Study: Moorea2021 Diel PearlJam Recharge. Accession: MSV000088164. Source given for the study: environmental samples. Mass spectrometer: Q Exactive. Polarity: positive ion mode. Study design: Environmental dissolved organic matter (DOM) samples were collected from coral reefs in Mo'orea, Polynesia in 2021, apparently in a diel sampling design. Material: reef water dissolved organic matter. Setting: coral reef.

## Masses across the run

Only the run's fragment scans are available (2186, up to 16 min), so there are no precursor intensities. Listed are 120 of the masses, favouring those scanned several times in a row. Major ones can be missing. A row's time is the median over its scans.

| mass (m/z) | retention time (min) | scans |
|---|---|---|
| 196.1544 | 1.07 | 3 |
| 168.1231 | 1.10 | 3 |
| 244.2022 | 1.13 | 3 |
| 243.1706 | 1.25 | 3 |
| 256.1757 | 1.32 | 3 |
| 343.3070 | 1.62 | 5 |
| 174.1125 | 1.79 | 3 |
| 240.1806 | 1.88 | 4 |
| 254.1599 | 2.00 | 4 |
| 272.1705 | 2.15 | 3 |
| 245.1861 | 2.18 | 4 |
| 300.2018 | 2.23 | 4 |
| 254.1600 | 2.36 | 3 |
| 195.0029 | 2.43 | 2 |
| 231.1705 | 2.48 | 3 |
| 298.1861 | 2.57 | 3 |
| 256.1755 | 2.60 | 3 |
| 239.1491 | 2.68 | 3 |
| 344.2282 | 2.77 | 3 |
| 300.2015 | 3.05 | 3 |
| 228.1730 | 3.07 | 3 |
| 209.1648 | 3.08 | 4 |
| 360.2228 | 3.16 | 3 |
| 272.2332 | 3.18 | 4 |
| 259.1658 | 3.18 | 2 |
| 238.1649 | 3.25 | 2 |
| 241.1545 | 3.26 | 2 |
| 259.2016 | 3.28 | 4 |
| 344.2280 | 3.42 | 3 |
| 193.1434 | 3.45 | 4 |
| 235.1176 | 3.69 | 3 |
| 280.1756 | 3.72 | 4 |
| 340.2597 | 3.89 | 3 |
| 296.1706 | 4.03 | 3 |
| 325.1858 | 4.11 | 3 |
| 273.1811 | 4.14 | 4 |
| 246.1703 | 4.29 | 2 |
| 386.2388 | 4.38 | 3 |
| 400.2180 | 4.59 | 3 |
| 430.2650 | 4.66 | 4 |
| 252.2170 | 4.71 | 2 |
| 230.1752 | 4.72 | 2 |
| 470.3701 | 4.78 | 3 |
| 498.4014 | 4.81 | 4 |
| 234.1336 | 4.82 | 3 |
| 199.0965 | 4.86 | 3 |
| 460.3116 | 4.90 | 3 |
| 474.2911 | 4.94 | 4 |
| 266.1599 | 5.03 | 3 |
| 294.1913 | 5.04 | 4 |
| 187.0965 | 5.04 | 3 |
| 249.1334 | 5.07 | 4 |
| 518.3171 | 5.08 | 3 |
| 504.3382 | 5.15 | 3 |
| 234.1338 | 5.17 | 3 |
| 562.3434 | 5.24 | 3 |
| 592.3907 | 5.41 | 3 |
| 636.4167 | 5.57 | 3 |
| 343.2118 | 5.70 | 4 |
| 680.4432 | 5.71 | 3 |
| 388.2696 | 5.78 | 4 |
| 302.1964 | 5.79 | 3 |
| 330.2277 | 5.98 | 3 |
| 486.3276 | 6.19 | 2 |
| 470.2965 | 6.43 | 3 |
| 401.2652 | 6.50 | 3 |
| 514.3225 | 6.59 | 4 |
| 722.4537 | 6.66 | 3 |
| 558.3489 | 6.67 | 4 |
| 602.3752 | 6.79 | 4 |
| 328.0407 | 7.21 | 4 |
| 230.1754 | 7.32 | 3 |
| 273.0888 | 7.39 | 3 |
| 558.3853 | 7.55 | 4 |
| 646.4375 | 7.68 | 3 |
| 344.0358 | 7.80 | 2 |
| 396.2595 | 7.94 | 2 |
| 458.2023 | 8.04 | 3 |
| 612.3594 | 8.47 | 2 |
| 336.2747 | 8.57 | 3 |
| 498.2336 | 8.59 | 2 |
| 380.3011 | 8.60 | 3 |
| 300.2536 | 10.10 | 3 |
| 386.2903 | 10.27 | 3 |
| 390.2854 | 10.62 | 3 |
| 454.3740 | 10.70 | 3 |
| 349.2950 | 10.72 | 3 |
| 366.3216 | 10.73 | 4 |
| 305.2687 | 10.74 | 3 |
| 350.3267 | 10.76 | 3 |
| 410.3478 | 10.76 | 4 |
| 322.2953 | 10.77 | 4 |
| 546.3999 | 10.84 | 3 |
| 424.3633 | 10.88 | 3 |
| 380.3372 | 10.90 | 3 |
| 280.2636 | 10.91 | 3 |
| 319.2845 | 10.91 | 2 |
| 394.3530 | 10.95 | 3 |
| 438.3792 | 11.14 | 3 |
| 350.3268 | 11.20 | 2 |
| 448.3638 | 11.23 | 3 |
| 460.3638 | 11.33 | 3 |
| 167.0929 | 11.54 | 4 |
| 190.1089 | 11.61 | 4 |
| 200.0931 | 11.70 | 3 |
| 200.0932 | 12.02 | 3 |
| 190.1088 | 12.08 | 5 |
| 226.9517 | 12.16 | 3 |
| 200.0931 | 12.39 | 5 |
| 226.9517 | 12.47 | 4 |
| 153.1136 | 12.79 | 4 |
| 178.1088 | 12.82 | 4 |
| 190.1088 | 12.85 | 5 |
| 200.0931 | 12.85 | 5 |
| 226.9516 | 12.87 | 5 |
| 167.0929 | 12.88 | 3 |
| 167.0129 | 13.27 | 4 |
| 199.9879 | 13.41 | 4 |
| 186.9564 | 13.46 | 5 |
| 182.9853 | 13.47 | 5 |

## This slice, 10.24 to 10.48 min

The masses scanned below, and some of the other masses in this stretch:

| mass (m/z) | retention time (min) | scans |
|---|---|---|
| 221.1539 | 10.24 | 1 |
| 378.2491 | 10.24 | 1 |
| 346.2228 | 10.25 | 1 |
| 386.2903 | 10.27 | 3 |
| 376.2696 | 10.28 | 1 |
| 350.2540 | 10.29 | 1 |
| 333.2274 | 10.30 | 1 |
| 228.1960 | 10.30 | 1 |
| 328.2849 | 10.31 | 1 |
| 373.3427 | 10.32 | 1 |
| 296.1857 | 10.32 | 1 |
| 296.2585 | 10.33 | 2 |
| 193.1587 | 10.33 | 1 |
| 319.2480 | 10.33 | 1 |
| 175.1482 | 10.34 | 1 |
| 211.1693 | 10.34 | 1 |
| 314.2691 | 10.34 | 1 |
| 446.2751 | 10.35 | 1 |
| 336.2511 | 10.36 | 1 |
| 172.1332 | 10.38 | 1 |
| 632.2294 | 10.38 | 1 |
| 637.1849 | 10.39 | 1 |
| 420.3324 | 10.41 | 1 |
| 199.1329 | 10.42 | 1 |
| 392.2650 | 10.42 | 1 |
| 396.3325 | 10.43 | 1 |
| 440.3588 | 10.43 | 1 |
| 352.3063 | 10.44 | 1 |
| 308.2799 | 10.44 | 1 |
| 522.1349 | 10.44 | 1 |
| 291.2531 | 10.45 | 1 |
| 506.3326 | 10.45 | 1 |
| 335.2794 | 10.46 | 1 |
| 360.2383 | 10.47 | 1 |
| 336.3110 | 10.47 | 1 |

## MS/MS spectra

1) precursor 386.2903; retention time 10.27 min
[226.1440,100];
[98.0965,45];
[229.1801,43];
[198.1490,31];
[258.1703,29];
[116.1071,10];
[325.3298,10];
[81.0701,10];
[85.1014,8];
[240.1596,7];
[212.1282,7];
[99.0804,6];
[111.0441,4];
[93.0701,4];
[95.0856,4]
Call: C21H40NO5+; most likely C21H39NO5 as [M+H]+. No structure assigned. Confidence 0.83.
Annotated peaks:
- 81.0701: C6H9+
- 85.1014: C6H13+
- 93.0701: C7H9+
- 95.0856: C7H11+
- 98.0965: C6H12N+
- 99.0804: C6H11O+
- 111.0441: C6H7O2+
- 116.1071: C6H14NO+
- 198.1490: C11H20NO2+
- 212.1282: C11H18NO3+
- 226.1440: C12H20NO3+
- 229.1801: C13H25O3+
- 240.1596: C13H22NO3+
- 258.1703: C13H24NO4+

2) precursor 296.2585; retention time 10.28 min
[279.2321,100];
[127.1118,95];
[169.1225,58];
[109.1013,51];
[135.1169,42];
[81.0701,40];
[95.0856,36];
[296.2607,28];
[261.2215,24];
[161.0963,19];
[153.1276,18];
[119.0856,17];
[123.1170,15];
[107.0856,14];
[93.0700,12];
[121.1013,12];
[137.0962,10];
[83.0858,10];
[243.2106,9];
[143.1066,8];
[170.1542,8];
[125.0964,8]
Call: Ion formula C18H34NO2+; adduct and structure open. Confidence 0.98.
Annotated peaks:
- 81.0701: C6H9+
- 83.0858: C6H11+
- 93.0700: C7H9+
- 95.0856: C7H11+
- 107.0856: C8H11+
- 109.1013: C8H13+
- 119.0856: C9H11+
- 121.1013: C9H13+
- 123.1170: C9H15+
- 125.0964: C8H13O+
- 127.1118: C8H15O+
- 135.1169: C10H15+
- 137.0962: C9H13O+
- 143.1066: C8H15O2+
- 153.1276: C10H17O+
- 161.0963: C11H13O+
- 169.1225: C10H17O2+
- 170.1542: C10H20NO+
- 243.2106: C18H27+ (2 H2O + NH3 lost)
- 261.2215: C18H29O+ (H2O + NH3 lost)
- 279.2321: C18H31O2+ (NH3 lost)
- 296.2607: precursor

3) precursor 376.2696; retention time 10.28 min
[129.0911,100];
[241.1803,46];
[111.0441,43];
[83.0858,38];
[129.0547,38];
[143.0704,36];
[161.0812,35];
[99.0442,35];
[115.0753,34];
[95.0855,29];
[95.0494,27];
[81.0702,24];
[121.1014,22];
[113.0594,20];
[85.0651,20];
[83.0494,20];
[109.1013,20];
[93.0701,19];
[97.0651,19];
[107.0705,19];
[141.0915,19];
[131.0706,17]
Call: C19H38NO6+; most likely C19H34O6 as [M+NH4]+. No structure assigned. Confidence 0.84.
Annotated peaks:
- 81.0702: C6H9+
- 83.0494: C5H7O+
- 83.0858: C6H11+
- 85.0651: C5H9O+
- 93.0701: C7H9+
- 95.0494: C6H7O+
- 95.0855: C7H11+
- 97.0651: C6H9O+
- 99.0442: C5H7O2+
- 107.0705: C4H11O3+
- 109.1013: C8H13+
- 111.0441: C6H7O2+
- 113.0594: C6H9O2+
- 115.0753: C6H11O2+
- 121.1014: C9H13+
- 129.0547: C6H9O3+
- 129.0911: C7H13O2+
- 131.0706: C6H11O3+
- 141.0915: C8H13O2+
- 143.0704: C7H11O3+
- 161.0812: C7H13O4+
- 241.1803: C14H25O3+

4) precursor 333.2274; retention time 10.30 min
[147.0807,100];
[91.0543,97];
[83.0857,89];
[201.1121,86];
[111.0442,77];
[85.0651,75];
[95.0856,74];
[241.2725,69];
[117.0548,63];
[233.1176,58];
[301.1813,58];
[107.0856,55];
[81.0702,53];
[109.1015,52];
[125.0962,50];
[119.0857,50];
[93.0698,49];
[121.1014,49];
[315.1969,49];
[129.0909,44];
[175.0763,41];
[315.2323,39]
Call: Tentative composition C17H33O6+. Confidence 0.59.
Annotated peaks:
- 81.0702: C6H9+
- 83.0857: C6H11+
- 85.0651: C5H9O+
- 91.0543: C7H7+
- 93.0698: C7H9+
- 95.0856: C7H11+
- 107.0856: C8H11+
- 109.1015: C8H13+
- 111.0442: C6H7O2+
- 117.0548: C5H9O3+
- 119.0857: C9H11+
- 121.1014: C9H13+
- 125.0962: C8H13O+
- 129.0909: C7H13O2+
- 147.0807: C10H11O+
- 175.0763: C11H11O2+
- 201.1121: C10H17O4+

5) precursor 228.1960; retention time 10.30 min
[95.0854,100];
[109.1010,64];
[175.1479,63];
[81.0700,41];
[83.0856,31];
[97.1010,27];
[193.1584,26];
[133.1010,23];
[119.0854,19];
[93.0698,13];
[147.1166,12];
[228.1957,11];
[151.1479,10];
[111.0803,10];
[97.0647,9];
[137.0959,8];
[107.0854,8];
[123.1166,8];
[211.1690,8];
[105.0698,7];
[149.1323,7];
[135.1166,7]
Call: Ion formula C13H26NO2+; adduct and structure open. Confidence 1.00. Likely class: Fatty Acyls.
Annotated peaks:
- 81.0700: C6H9+
- 83.0856: C6H11+
- 93.0698: C7H9+
- 95.0854: C7H11+
- 97.0647: C6H9O+
- 97.1010: C7H13+
- 105.0698: C8H9+
- 107.0854: C8H11+
- 109.1010: C8H13+
- 111.0803: C7H11O+
- 119.0854: C9H11+
- 123.1166: C9H15+
- 133.1010: C10H13+
- 135.1166: C10H15+
- 147.1166: C11H15+
- 149.1323: C11H17+
- 151.1479: C11H19+ (C2H7NO2 lost)
- 175.1479: C13H19+ (2 H2O + NH3 lost)
- 193.1584: C13H21O+ (H2O + NH3 lost)
- 211.1690: C13H23O2+ (NH3 lost)
- 228.1957: precursor

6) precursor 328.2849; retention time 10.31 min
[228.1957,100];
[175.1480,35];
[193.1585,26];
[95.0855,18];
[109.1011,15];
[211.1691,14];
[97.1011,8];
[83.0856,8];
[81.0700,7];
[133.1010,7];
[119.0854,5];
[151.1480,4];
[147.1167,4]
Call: Ion formula C19H38NO3+; adduct and structure open. A better scan would help confirm this. Confidence 0.93.
Annotated peaks:
- 81.0700: C6H9+
- 83.0856: C6H11+
- 95.0855: C7H11+
- 97.1011: C7H13+
- 109.1011: C8H13+
- 119.0854: C9H11+
- 133.1010: C10H13+
- 147.1167: C11H15+
- 151.1480: C11H19+
- 175.1480: C13H19+
- 211.1691: C13H23O2+
- 228.1957: C13H26NO2+

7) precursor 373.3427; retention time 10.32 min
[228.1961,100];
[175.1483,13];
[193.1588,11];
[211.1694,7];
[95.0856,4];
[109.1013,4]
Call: Formula candidates: C21H45N2O3+, score 0.87. Assuming C21H45N2O3+: fragment formulas: 228.1961 C13H26NO2+, 193.1588 C13H21O+, 175.1483 C13H19+, 109.1013 C8H13+, 95.0856 C7H11+.

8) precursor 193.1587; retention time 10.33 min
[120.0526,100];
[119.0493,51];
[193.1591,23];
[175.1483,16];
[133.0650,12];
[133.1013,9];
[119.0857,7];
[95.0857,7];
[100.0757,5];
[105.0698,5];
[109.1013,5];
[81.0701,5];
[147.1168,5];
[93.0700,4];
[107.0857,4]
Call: Ion formula C13H21O+; adduct and structure open. Possibly formed in the source.

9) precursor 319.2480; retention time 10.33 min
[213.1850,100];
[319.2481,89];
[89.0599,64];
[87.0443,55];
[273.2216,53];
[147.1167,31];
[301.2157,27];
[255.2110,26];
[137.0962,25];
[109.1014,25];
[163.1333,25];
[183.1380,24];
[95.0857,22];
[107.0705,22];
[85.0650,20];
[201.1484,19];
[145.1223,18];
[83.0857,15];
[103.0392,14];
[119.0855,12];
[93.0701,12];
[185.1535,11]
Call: Formula candidates: C17H35O5+, score 0.55. The first would be C17H34O5 as [M+H]+. Assuming C17H35O5+: peaks explained: 213.1850 C13H25O2+, 201.1484 C11H21O3+, 185.1535 C11H21O2+, 163.1333 C8H19O3+, 147.1167 C11H15+, 145.1223 C8H17O2+, 137.0962 C9H13O+, 119.0855 C9H11+, 109.1014 C8H13+, 107.0705 C4H11O3+, 103.0392 C4H7O3+, 95.0857 C7H11+, 93.0701 C7H9+, 87.0443 C4H7O2+, 85.0650 C5H9O+, 83.0857 C6H11+.

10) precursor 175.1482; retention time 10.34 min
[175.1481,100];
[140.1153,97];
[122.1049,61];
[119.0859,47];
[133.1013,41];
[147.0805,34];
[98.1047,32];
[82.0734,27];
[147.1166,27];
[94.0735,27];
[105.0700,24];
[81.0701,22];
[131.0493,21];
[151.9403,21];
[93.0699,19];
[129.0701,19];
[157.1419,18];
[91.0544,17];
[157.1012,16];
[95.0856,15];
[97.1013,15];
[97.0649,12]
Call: Ion formula C13H19+; adduct and structure open. Possibly formed in the source.

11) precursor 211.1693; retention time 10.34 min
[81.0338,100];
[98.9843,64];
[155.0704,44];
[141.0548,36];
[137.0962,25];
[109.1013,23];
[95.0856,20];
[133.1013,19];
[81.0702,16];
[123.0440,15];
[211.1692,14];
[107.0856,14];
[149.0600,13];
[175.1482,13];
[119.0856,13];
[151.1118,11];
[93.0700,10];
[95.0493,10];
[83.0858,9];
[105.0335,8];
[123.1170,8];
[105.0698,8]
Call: C13H23O2+; most likely C13H22O2 as [M+H]+. No structure assigned. Confidence 0.88.
Annotated peaks:
- 81.0338: C5H5O+
- 81.0702: C6H9+
- 83.0858: C6H11+
- 93.0700: C7H9+
- 95.0493: C6H7O+
- 95.0856: C7H11+
- 105.0698: C8H9+
- 107.0856: C8H11+
- 109.1013: C8H13+
- 123.1170: C9H15+ (C4H8O2 lost)
- 133.1013: C10H13+
- 137.0962: C9H13O+ (C4H10O lost)
- 151.1118: C10H15O+ (C3H8O lost)
- 175.1482: C13H19+ (2 H2O lost)
- 211.1692: precursor

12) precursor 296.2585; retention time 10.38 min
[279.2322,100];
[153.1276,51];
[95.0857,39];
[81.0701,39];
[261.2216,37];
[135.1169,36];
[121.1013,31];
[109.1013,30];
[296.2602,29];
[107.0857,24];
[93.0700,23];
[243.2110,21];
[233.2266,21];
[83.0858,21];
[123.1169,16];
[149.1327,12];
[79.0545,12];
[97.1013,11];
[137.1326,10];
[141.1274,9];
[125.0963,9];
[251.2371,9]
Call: Ion formula C18H34NO2+; adduct and structure open. Confidence 1.00.
Annotated peaks:
- 79.0545: C6H7+
- 81.0701: C6H9+
- 83.0858: C6H11+
- 93.0700: C7H9+
- 95.0857: C7H11+
- 97.1013: C7H13+
- 107.0857: C8H11+
- 109.1013: C8H13+
- 121.1013: C9H13+
- 123.1169: C9H15+
- 125.0963: C8H13O+
- 135.1169: C10H15+
- 137.1326: C10H17+
- 141.1274: C9H17O+
- 149.1327: C11H17+
- 153.1276: C10H17O+
- 233.2266: C17H29+ (CH5NO2 lost)
- 243.2110: C18H27+ (2 H2O + NH3 lost)
- 251.2371: C17H31O+ (CH3NO lost)
- 261.2216: C18H29O+ (H2O + NH3 lost)
- 279.2322: C18H31O2+ (NH3 lost)
- 296.2602: precursor

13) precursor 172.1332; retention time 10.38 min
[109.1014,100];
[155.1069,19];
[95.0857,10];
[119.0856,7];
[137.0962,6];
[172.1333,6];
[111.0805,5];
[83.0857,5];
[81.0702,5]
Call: Ion formula C9H18NO2+; adduct and structure open. Confidence 1.00.
Annotated peaks:
- 81.0702: C6H9+ (C3H9NO2 lost)
- 83.0857: C6H11+ (C3H7NO2 lost)
- 95.0857: C7H11+ (C2H7NO2 lost)
- 109.1014: C8H13+ (CH5NO2 lost)
- 111.0805: C7H11O+ (C2H7NO lost)
- 119.0856: C9H11+ (2 H2O + NH3 lost)
- 137.0962: C9H13O+ (H2O + NH3 lost)
- 155.1069: C9H15O2+ (NH3 lost)
- 172.1333: precursor

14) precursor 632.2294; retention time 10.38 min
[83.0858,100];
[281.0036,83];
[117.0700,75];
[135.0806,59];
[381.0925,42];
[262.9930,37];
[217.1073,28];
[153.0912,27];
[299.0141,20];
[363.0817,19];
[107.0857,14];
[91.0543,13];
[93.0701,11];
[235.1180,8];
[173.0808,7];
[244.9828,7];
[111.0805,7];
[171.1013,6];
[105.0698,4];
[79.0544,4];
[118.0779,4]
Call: By mass alone: 135.0806 C9H11O+, 117.0700 C9H9+, 111.0805 C7H11O+, 107.0857 C8H11+, 93.0701 C7H9+, 91.0543 C7H7+, 83.0858 C6H11+. Formula candidates: C22H44NNaO16P+, score 0.16; C26H38N3O15+, score 0.09.

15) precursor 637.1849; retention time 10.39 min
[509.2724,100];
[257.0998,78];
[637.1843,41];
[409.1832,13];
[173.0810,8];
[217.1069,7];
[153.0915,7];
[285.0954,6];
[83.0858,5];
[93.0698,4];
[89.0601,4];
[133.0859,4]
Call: By mass alone: 173.0810 C8H13O4+, 153.0915 C9H13O2+.

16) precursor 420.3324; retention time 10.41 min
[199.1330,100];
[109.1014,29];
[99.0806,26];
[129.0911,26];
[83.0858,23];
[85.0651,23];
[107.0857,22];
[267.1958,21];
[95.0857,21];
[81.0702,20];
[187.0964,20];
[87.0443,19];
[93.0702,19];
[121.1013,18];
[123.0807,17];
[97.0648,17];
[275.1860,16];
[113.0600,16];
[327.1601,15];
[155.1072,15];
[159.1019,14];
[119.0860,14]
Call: Formula candidates: C22H46NO6+, score 0.72. The first would be C22H42O6 as [M+NH4]+. Assuming C22H46NO6+: assigned product ions: 275.1860 C14H27O5+, 199.1330 C11H19O3+, 187.0964 C9H15O4+, 159.1019 C8H15O3+, 155.1072 C9H15O2+, 129.0911 C7H13O2+, 123.0807 C8H11O+, 121.1013 C9H13+, 119.0860 C9H11+, 113.0600 C6H9O2+, 109.1014 C8H13+, 107.0857 C8H11+, 99.0806 C6H11O+, 97.0648 C6H9O+, 95.0857 C7H11+, 93.0702 C7H9+, 87.0443 C4H7O2+, 85.0651 C5H9O+, 83.0858 C6H11+, 81.0702 C6H9+.

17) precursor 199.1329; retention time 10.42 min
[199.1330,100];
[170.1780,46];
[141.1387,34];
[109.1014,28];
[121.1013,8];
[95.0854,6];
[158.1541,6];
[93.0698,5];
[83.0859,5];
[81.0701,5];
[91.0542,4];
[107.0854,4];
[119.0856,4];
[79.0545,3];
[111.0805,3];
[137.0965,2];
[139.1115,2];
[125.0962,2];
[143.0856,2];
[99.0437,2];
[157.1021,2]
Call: Ion formula C11H19O3+; adduct and structure open.

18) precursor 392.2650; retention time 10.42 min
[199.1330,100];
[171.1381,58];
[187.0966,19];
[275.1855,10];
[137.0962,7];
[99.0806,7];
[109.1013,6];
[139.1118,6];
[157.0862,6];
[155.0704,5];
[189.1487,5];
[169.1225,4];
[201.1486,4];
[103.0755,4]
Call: C19H38NO7+; most likely C19H34O7 as [M+NH4]+. No structure assigned. Confidence 0.93.
Annotated peaks:
- 99.0806: C6H11O+
- 103.0755: C5H11O2+
- 109.1013: C8H13+
- 137.0962: C9H13O+
- 139.1118: C9H15O+
- 155.0704: C8H11O3+
- 157.0862: C8H13O3+
- 169.1225: C10H17O2+
- 171.1381: C10H19O2+
- 187.0966: C9H15O4+
- 189.1487: C10H21O3+
- 199.1330: C11H19O3+
- 201.1486: C11H21O3+
- 275.1855: C14H27O5+

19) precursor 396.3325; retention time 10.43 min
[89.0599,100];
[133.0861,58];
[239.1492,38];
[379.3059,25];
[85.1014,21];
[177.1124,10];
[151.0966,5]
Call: [M+NH4]+ of C20H42O6; a weak lead is 2-[2-[2-[2-(2-decoxyethoxy)ethoxy]ethoxy]ethoxy]ethanol, CCCCCCCCCCOCCOCCOCCOCCOCCO or something close to it. Confidence 0.51. Likely class: Organooxygen compounds.
Annotated peaks:
- 85.1014: C6H13+
- 89.0599: C4H9O2+
- 133.0861: C6H13O3+
- 151.0966: C6H15O4+
- 177.1124: C8H17O4+
- 239.1492: C10H23O6+
- 379.3059: C20H43O6+ (NH3 lost)

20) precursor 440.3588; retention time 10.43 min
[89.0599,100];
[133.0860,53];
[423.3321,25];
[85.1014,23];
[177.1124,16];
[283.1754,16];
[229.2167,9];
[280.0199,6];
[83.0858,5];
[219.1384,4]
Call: C22H50NO7+; most likely C22H46O7 as [M+NH4]+. No structure assigned. Confidence 0.98. Likely class: Organooxygen compounds.
Annotated peaks:
- 83.0858: C6H11+
- 85.1014: C6H13+
- 89.0599: C4H9O2+
- 133.0860: C6H13O3+
- 177.1124: C8H17O4+
- 219.1384: C14H19O2+
- 229.2167: C14H29O2+
- 283.1754: C12H27O7+
- 423.3321: C22H47O7+ (NH3 lost)
Candidates for C22H46O7 [M+NH4]+, with the chance of each:
- CCCCCCCCCCOCCOCCOCCOCCOCCOCCO: 0.45
- CC(C)CCCCCCCOCCOCCOCCOCCOCCOCCO: 0.06
- not listed: 0.49

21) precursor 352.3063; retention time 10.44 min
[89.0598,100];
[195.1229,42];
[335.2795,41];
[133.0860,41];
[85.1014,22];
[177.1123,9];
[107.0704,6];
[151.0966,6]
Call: C18H42NO5+; most likely C18H38O5 as [M+NH4]+. No structure assigned. Confidence 0.99. Likely class: Organooxygen compounds.
Annotated peaks:
- 85.1014: C6H13+
- 107.0704: C4H11O3+
- 151.0966: C6H15O4+
- 195.1229: C8H19O5+
- 335.2795: C18H39O5+ (NH3 lost)
Candidates for C18H38O5 [M+NH4]+, with the chance of each:
- 2-[2-[2-(2-decoxyethoxy)ethoxy]ethoxy]ethanol, CCCCCCCCCCOCCOCCOCCOCCO: 0.37
- 2-[2-[2-[2-(8-methylnonoxy)ethoxy]ethoxy]ethoxy]ethanol, CC(C)CCCCCCCOCCOCCOCCOCCO: 0.05
- not listed: 0.58

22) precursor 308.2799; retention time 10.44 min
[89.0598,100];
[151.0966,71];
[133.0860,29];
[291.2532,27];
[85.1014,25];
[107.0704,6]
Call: [M+NH4]+ of C16H34O4; a weak lead is 2-[2-(2-decoxyethoxy)ethoxy]ethanol, CCCCCCCCCCOCCOCCOCCO or something close to it. Confidence 0.56. Likely class: Organooxygen compounds.
Annotated peaks:
- 85.1014: C6H13+
- 107.0704: C4H11O3+
- 151.0966: C6H15O4+
- 291.2532: C16H35O4+ (NH3 lost)

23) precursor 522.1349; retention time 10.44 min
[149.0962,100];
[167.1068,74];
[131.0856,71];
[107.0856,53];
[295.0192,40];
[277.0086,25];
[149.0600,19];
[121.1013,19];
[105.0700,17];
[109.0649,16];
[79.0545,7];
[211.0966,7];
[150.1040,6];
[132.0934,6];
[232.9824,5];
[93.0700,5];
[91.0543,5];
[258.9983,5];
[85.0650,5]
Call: By mass alone: 149.0962 C10H13O+, 131.0856 C10H11+, 121.1013 C9H13+, 109.0649 C7H9O+, 107.0856 C8H11+, 105.0700 C8H9+, 79.0545 C6H7+. Formula candidates: C18H30NNaO13P+, score 0.25.

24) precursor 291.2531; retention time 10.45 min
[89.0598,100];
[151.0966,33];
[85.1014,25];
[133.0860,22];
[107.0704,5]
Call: Elutes with scan 22, and the two masses fit one molecule, C16H34O4, as [M+NH4]+ there and [M+H]+ here. So this ion is probably C16H35O4+.
Annotated peaks:
- 85.1014: C6H13+
- 107.0704: C4H11O3+
- 151.0966: C6H15O4+

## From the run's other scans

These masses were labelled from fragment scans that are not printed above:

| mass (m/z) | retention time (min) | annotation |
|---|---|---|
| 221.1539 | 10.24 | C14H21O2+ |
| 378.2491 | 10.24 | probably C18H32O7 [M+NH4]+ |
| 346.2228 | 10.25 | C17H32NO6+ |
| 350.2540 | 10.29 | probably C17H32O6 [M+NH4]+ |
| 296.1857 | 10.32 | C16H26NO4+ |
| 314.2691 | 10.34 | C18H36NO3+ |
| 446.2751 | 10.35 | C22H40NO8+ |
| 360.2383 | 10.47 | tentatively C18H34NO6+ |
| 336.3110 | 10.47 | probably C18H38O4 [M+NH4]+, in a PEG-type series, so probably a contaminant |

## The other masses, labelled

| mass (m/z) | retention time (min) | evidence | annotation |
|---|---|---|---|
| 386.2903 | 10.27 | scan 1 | probably C21H39NO5 [M+H]+ |
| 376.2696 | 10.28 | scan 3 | probably C19H34O6 [M+NH4]+ |
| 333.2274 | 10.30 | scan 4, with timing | probably [M+H]+ of the molecule that gives 350.2540 (C17H32O6) |
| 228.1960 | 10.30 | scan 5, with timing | probably [M+NH4]+ of the molecule that gives 211.1693 (C13H22O2) |
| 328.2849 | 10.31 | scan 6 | probably C19H38NO3+ |
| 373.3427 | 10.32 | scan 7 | unknown |
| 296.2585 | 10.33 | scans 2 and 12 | C18H34NO2+ |
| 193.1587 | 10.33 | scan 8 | probably C13H21O+ |
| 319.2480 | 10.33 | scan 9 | unknown |
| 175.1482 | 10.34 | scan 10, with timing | probably [M+H-2H2O]+ of the molecule that gives 211.1693 (C13H22O2) |
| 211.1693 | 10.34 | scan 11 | probably C13H22O2 [M+H]+ |
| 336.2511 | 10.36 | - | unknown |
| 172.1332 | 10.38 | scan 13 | C9H18NO2+ |
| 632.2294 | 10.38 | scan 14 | unknown |
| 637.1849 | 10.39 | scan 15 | unknown |
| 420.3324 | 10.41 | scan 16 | unknown |
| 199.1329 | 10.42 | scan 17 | probably C11H19O3+ |
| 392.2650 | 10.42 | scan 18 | probably C19H34O7 [M+NH4]+ |
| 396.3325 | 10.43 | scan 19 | tentatively 2-[2-[2-[2-(2-decoxyethoxy)ethoxy]ethoxy]ethoxy]ethanol or an isomer, C20H42O6 [M+NH4]+, usually a lab contaminant |
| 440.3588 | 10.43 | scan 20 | probably C22H46O7 [M+NH4]+ |
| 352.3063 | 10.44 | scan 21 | probably C18H38O5 [M+NH4]+ |
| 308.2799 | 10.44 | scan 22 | tentatively 2-[2-(2-decoxyethoxy)ethoxy]ethanol or an isomer, C16H34O4 [M+NH4]+, usually a lab contaminant |
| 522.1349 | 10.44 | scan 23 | unknown |
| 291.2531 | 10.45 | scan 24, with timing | probably [M+H]+ of the molecule that gives 308.2799 (tentatively 2-[2-(2-decoxyethoxy)ethoxy]ethanol or an isomer), usually a lab contaminant |
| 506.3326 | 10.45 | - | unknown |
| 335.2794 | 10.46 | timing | probably [M+H]+ of the molecule that gives 352.3063 (C18H38O5) |

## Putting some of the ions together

- At 10.29 min, 2 masses probably come from one molecule, C17H32O6: 350.2540 [M+NH4]+ and 333.2274 [M+H]+.
- At 10.34 min, 3 masses probably come from one molecule, C13H22O2: 211.1693 [M+H]+, 228.1960 [M+NH4]+ and 175.1482 [M+H-2H2O]+.
- At 10.44 min, 2 masses probably come from one molecule, C18H38O5: 352.3063 [M+NH4]+ and 335.2794 [M+H]+.
- At 10.44 min, 2 masses probably come from one molecule, tentatively 2-[2-(2-decoxyethoxy)ethoxy]ethanol or an isomer (C16H34O4), usually a lab contaminant: 308.2799 [M+NH4]+ and 291.2531 [M+H]+.